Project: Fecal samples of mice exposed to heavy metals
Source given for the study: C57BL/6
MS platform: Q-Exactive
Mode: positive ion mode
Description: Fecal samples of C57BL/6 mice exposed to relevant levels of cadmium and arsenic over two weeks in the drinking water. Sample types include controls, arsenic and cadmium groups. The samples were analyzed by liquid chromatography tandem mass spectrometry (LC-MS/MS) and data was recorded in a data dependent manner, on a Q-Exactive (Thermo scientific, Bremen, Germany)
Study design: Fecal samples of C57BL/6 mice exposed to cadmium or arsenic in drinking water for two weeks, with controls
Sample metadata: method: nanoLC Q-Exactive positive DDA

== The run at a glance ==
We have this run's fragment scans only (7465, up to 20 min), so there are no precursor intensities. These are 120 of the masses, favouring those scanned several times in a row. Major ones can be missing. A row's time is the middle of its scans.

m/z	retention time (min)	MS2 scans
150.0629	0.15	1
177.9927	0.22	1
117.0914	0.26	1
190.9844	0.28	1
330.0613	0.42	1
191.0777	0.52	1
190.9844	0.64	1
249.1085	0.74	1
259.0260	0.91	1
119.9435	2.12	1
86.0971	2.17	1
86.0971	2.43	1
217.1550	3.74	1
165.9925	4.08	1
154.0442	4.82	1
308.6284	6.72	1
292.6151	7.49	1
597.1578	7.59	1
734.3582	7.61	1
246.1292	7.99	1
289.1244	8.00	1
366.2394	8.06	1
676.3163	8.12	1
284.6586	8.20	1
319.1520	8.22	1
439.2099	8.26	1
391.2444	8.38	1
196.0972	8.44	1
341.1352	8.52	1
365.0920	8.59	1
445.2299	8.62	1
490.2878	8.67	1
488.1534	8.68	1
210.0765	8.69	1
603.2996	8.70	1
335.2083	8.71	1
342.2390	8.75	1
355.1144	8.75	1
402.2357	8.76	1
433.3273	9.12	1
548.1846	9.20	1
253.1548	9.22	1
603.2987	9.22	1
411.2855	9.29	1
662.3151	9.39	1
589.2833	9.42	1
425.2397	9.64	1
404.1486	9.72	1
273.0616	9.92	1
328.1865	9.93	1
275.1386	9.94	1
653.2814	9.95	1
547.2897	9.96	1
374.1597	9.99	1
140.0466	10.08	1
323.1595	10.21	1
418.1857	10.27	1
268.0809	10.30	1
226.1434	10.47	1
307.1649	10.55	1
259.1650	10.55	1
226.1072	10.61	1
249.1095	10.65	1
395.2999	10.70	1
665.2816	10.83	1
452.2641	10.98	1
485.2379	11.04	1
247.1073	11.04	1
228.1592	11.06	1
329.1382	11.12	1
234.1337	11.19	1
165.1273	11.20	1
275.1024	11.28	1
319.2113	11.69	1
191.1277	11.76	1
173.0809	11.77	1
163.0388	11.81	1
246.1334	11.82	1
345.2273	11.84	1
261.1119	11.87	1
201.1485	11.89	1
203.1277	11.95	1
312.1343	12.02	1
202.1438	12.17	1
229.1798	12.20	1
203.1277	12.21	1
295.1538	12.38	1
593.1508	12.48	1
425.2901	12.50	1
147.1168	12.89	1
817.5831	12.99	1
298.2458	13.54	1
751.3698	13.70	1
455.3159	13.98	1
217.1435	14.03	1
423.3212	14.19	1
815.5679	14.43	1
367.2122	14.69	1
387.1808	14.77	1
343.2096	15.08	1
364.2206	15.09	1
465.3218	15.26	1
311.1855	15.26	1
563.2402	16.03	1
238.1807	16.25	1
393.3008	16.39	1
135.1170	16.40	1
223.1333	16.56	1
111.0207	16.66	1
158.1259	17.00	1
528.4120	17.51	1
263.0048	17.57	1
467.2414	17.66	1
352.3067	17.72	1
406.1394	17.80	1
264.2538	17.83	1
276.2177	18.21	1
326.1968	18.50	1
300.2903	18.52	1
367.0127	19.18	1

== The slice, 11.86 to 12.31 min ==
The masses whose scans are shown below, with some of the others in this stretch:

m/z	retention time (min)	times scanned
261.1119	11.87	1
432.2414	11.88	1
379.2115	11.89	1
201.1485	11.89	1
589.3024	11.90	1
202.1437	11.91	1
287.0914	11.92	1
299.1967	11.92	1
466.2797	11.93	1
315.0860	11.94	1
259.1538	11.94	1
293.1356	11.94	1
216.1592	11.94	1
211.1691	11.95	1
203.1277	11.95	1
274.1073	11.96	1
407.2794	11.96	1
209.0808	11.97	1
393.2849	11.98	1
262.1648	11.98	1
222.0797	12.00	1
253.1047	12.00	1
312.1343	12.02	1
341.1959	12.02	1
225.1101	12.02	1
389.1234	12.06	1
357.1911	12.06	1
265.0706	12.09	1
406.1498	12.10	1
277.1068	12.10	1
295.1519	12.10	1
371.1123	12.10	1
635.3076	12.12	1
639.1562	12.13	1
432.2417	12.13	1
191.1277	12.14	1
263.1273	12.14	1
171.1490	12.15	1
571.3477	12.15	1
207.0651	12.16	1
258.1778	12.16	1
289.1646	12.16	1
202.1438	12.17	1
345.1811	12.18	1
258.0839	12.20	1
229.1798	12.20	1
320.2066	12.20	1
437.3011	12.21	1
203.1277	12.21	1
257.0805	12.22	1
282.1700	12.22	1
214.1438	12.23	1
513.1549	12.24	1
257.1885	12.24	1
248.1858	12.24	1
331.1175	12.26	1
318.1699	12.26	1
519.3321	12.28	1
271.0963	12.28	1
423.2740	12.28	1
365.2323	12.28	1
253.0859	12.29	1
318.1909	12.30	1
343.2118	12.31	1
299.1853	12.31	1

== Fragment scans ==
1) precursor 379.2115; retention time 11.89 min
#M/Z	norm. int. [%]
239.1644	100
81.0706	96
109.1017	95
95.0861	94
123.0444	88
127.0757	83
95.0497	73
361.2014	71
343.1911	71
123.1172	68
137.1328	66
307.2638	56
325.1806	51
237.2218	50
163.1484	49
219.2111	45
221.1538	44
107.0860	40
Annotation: Assigned ions: 239.1644 C14H23O3+, 109.1017 C8H13+, 81.0706 C6H9+. Ion C21H31O6+; neutral C21H30O6, RDBE 7; structure open.

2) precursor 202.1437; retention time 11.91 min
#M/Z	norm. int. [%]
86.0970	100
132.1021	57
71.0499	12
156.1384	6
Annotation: Assigned product ions: 132.1021 C6H14NO2+, 86.0970 C5H12N+. Composition C10H20NO3+; not identified further. Class: Carboxylic acids and derivatives.

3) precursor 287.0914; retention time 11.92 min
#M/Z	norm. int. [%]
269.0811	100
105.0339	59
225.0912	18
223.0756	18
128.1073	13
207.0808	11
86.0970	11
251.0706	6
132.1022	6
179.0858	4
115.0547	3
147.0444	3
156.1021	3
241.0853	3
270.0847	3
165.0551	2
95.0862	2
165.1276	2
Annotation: Fragments: 269.0811 C16H13O4+, 251.0706 C16H11O3+, 225.0912 C15H13O2+, 223.0756 C15H11O2+, 207.0808 C15H11O+, 105.0339 C7H5O+. Formula only (level 4): C16H14O5, [M+H]+.

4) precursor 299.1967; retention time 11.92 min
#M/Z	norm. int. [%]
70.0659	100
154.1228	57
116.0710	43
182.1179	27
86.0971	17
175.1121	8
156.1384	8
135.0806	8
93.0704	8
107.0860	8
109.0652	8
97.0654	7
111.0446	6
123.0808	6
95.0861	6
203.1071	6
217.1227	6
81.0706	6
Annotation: Peaks explained: 154.1228 C9H16NO+, 116.0710 C5H10NO2+, 70.0659 C4H8N+. Ion C15H27N2O4+, likely [M+H]+ of C15H26N2O4; structure open. Class: Carboxylic acids and derivatives.

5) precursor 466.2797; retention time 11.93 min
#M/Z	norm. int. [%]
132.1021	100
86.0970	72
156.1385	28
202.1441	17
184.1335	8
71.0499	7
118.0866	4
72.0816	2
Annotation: Fragments: 202.1441 C10H20NO3+, 156.1385 C9H18NO+, 132.1021 C6H14NO2+, 86.0970 C5H12N+. Tentative composition C25H40NO7+.

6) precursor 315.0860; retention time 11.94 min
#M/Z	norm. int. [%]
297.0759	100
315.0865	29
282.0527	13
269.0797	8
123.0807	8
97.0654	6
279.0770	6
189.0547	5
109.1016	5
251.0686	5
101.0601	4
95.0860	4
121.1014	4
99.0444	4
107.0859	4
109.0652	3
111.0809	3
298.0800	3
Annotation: Peaks explained: 297.0759 C17H13O5+, 189.0547 C11H9O3+, 101.0601 C5H9O2+, 97.0654 C6H9O+. Ion C17H15O6+, likely [M+H]+ of C17H14O6; structure open.

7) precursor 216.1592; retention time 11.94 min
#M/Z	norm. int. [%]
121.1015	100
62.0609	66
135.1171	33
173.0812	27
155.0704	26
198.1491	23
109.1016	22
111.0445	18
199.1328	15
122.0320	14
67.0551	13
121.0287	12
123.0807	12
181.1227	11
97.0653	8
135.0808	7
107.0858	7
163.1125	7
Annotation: Fragment formulas: 135.1171 C10H15+, 121.1015 C9H13+, 62.0609 C2H8NO+. Composition C11H22NO3+; not identified further.

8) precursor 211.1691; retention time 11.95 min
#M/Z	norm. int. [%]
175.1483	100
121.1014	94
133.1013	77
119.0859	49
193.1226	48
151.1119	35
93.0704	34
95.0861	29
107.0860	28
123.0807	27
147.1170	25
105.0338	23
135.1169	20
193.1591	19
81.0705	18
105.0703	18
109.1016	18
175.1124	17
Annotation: Assigned ions: 175.1483 C13H19+, 121.1014 C9H13+. Ion C13H23O2+, likely [M+H]+ of C13H22O2; structure open.

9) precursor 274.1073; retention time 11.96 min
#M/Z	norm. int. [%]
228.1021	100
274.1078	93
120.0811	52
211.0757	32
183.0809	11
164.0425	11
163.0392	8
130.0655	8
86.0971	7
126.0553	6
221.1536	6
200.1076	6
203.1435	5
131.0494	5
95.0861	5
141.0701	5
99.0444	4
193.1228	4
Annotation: Fragments: 228.1021 C14H14NO2+, 120.0811 C8H10N+. Ion C15H16NO4+, likely [M+H]+ of C15H15NO4; structure open. Class: Carboxylic acids and derivatives.

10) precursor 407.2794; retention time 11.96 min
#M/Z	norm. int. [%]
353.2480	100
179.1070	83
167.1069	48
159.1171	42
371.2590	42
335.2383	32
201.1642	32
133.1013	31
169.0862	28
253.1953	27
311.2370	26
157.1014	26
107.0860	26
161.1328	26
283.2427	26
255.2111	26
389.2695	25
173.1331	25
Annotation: Fragments: 353.2480 C24H33O2+, 179.1070 C11H15O2+, 167.1069 C10H15O2+, 159.1171 C12H15+. Ion C24H39O5+, likely [M+H]+ of C24H38O5; structure open. Class: Steroids and steroid derivatives.

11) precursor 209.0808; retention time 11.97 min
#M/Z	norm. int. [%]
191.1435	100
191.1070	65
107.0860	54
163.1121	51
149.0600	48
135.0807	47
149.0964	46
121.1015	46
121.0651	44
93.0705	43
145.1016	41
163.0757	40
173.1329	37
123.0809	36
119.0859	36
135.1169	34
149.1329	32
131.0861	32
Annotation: Precursor loses CH2O2 to 163.0757, C2H4O2 to 149.0600, C2H2O3 to 135.0807, C3H2O3 to 123.0809. Assigned product ions: 149.0600 C9H9O2+, 135.0807 C9H11O+, 107.0860 C8H11+. Composition C11H13O4+; not identified further.
Possible structures for C11H14O5 [M+H-H2O]+ (probability):
- Genipin, COC(=O)C1=COC(O)C2C(CO)=CCC12, p=26%
- other, p=74%

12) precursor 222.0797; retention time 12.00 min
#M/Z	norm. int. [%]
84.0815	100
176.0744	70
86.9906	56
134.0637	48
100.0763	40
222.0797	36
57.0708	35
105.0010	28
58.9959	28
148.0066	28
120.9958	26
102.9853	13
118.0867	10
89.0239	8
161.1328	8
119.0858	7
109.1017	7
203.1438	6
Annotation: Assigned ions: 176.0744 C7H14NO2S+, 134.0637 C5H12NOS+, 86.9906 C3H3OS+, 84.0815 C5H10N+. Ion C8H16NO4S+, likely [M+H]+ of C8H15NO4S; structure open.

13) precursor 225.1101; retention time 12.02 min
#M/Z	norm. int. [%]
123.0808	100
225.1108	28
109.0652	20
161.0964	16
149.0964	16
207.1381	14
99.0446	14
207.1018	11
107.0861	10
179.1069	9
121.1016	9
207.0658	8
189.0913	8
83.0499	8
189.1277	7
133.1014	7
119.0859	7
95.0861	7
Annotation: Ion C10H18NaO4+, likely [M+Na]+ of C10H18O4; structure open. This ion alone may not settle the call.

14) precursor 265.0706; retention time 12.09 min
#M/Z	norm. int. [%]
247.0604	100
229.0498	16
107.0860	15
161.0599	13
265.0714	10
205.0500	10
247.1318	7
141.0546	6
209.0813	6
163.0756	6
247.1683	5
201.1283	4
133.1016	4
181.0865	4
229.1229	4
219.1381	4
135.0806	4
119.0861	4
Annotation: Assigned ions: 247.0604 C13H11O5+, 229.0498 C13H9O4+, 161.0599 C10H9O2+. Ion C13H13O6+, likely [M+H]+ of C13H12O6; structure open.

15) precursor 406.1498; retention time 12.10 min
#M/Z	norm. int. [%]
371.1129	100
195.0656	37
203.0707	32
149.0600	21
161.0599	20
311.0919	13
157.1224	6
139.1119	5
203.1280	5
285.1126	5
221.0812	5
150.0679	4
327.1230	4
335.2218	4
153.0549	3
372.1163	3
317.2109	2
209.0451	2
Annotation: Fragments: 371.1129 C20H19O7+, 203.0707 C12H11O3+, 195.0656 C10H11O4+, 149.0600 C9H9O2+. Ion C20H24NO8+, likely [M+NH4]+ of C20H20O8; structure open.

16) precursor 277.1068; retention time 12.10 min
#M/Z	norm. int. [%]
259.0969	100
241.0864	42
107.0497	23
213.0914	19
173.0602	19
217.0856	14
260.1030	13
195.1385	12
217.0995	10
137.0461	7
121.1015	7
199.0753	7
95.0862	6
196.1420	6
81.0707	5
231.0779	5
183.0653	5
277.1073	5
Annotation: Peaks explained: 259.0969 C15H15O4+, 241.0864 C15H13O3+, 107.0497 C7H7O+. Ion C15H17O5+, likely [M+H]+ of C15H16O5; structure open.

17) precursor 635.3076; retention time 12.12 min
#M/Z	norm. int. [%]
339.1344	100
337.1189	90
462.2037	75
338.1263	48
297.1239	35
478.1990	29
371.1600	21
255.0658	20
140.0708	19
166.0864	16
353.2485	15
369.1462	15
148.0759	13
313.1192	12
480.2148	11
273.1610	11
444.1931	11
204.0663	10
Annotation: Fragment formulas: 462.2037 C26H28N3O5+, 339.1344 C19H19N2O4+, 337.1189 C19H17N2O4+. Ion C34H43N4O8+, likely [M+H]+ of C34H42N4O8; structure open. Class: Tetrapyrroles and derivatives.
Possible structures for C34H42N4O8 [M+H]+ (probability):
- CCC1=C(C)C(Cc2[nH]c(C3c4[nH]c(CC5NC(=O)C(C)=C5CCO)c(C)c4C(=O)C3C(=O)OC)c(CCC(=O)O)c2C)NC1=O (in silico), p=21%
- other, p=79%

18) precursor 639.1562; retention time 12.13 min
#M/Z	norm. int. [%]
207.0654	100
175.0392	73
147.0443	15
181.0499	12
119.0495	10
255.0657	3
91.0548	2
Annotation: Assigned product ions: 207.0654 C11H11O4+, 181.0499 C9H9O4+, 175.0392 C10H7O3+, 147.0443 C9H7O2+, 119.0495 C8H7O+. Composition C28H31O17+; not identified further. Class: Organooxygen compounds.

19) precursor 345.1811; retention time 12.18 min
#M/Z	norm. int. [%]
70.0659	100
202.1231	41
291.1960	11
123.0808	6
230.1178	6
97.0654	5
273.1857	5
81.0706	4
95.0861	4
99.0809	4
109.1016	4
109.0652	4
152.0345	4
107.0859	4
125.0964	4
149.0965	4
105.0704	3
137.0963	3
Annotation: Peaks explained: 273.1857 C18H25O2+, 230.1178 C14H16NO2+, 202.1231 C13H16NO+, 123.0808 C8H11O+, 97.0654 C6H9O+, 70.0659 C4H8N+. Ion C19H25N2O4+, likely [M+H]+ of C19H24N2O4; structure open.

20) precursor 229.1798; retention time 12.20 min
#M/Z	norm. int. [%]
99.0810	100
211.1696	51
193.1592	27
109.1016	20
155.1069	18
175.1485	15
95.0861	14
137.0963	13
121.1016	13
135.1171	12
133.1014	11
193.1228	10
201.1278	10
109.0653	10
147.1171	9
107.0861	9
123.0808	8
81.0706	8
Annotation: Fragment formulas: 211.1696 C13H23O2+, 193.1592 C13H21O+, 99.0810 C6H11O+. Level 3: related to FA 18:2;O, with -C5H8 (-68.0626 Da). (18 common, 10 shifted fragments) Likely C13H24O3, observed as [M+H]+. The link is tentative.

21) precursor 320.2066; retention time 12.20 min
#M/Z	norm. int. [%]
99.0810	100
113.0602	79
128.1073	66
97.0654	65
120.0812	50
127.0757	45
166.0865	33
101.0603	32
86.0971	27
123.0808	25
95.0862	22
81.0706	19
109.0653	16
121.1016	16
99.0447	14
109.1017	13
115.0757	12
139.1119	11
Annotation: Assigned product ions: 127.0757 C7H11O2+, 113.0602 C6H9O2+, 99.0810 C6H11O+, 97.0654 C6H9O+. Composition C15H30NO6+; not identified further.

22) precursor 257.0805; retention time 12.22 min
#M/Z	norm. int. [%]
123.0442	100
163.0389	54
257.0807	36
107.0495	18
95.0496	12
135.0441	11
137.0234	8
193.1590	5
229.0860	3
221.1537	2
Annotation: Fragment formulas: 163.0389 C9H7O3+, 123.0442 C7H7O2+, 107.0495 C7H7O+. C15H12O4, seen as [M+H]+. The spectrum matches Dihydrodaidzein, O=C1c2ccc(O)cc2OCC1c1ccc(O)cc1 (MSI level 2). Stereochemistry is not determined. Compound class: Phenylpropanoids and polyketides > Isoflavonoids.

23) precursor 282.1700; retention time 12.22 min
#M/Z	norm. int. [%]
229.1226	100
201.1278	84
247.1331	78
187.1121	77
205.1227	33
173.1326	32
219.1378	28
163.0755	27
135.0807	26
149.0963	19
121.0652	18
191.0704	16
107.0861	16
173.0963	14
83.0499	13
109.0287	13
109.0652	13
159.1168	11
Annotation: Fragment formulas: 247.1331 C15H19O3+, 229.1226 C15H17O2+, 219.1378 C14H19O2+, 201.1278 C14H17O+, 187.1121 C13H15O+, 173.1326 C13H17+. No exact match. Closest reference: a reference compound, C=CC(C)(O)CCC=C(C)C1CC=C(C)C(=O)O1 ([M+NH4]+ 268.1907), shifted by +13.9793 (+O -H2). (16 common, 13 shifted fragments) So [M+NH4]+ of C15H20O4. The formula is firmer than the structure.

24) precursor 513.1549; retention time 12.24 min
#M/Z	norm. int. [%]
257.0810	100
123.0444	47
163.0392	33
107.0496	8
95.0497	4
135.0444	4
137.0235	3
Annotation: Comes out with scan 22, and the two masses fit one molecule, C15H12O4, as [M+H]+ there and [2M+H]+ here. The ion is then C30H25O8+.

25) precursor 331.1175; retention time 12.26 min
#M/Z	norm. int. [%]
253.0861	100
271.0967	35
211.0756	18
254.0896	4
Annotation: Ion C18H19O6+, likely [M+H]+ of C18H18O6; structure open.

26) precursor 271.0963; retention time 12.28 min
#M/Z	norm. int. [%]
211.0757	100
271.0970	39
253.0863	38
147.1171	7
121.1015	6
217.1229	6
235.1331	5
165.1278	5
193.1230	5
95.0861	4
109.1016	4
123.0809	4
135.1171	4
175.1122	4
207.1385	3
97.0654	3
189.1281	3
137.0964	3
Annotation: Assigned ions: 253.0863 C16H13O3+, 211.0757 C14H11O2+. Tentative composition C16H15O4+.

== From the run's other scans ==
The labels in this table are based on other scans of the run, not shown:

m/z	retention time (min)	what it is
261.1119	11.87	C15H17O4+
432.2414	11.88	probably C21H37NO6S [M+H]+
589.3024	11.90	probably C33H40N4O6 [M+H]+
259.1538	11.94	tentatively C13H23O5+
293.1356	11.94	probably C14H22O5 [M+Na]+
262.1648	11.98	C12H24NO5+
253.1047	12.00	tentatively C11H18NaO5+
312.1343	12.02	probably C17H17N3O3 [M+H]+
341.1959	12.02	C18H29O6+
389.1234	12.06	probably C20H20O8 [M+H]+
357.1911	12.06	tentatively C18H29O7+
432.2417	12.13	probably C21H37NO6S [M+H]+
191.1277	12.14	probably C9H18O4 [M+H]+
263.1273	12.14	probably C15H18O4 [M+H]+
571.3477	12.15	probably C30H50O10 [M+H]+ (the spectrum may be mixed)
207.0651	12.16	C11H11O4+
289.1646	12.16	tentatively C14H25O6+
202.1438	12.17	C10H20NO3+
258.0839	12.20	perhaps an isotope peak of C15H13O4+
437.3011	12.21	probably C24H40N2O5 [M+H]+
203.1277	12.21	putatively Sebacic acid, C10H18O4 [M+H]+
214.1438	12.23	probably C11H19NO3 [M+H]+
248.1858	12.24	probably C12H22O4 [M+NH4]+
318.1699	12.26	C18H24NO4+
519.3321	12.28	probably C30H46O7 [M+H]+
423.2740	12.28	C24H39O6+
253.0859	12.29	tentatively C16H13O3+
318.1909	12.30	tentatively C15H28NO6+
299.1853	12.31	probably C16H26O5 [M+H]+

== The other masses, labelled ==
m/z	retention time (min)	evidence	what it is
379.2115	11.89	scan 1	C21H31O6+
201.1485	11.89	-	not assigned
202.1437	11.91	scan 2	C10H20NO3+
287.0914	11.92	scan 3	probably C16H14O5 [M+H]+
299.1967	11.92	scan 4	probably C15H26N2O4 [M+H]+
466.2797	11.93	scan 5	tentatively C25H40NO7+
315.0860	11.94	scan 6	probably C17H14O6 [M+H]+
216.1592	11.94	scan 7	C11H22NO3+
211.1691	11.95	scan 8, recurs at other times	probably C13H22O2 [M+H]+ (perhaps background, or a peak's tail)
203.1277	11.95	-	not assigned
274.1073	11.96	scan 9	probably C15H15NO4 [M+H]+
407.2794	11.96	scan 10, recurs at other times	probably C24H38O5 [M+H]+ (perhaps background, or a peak's tail)
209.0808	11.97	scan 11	C11H13O4+
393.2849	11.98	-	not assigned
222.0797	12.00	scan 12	probably C8H15NO4S [M+H]+
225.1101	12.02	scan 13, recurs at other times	probably C10H18O4 [M+Na]+ (perhaps background, or a peak's tail)
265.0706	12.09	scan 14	probably C13H12O6 [M+H]+
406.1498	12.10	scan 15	probably C20H20O8 [M+NH4]+
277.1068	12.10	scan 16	probably C15H16O5 [M+H]+
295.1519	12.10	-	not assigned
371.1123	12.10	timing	probably [M+H-H2O]+ of the molecule that gives 389.1234 (C20H20O8)
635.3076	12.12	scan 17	probably C34H42N4O8 [M+H]+
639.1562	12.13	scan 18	C28H31O17+
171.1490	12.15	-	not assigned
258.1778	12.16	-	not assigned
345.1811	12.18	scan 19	probably C19H24N2O4 [M+H]+
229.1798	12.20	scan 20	probably C13H24O3 [M+H]+
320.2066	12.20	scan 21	C15H30NO6+
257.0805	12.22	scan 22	putatively Dihydrodaidzein, C15H12O4 [M+H]+
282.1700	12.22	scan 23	probably C15H20O4 [M+NH4]+
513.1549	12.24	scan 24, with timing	probably [2M+H]+ of the molecule that gives 257.0805 (putatively Dihydrodaidzein)
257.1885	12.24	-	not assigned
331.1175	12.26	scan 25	probably C18H18O6 [M+H]+
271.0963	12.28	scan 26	tentatively C16H15O4+
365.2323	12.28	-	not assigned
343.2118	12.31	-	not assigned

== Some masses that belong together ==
- At 12.06 min, 2 masses probably come from one molecule, C20H20O8: 389.1234 [M+H]+ and 371.1123 [M+H-H2O]+.
- At 12.22 min, 2 masses probably come from one molecule, putatively Dihydrodaidzein (C15H12O4): 257.0805 [M+H]+ and 513.1549 [2M+H]+.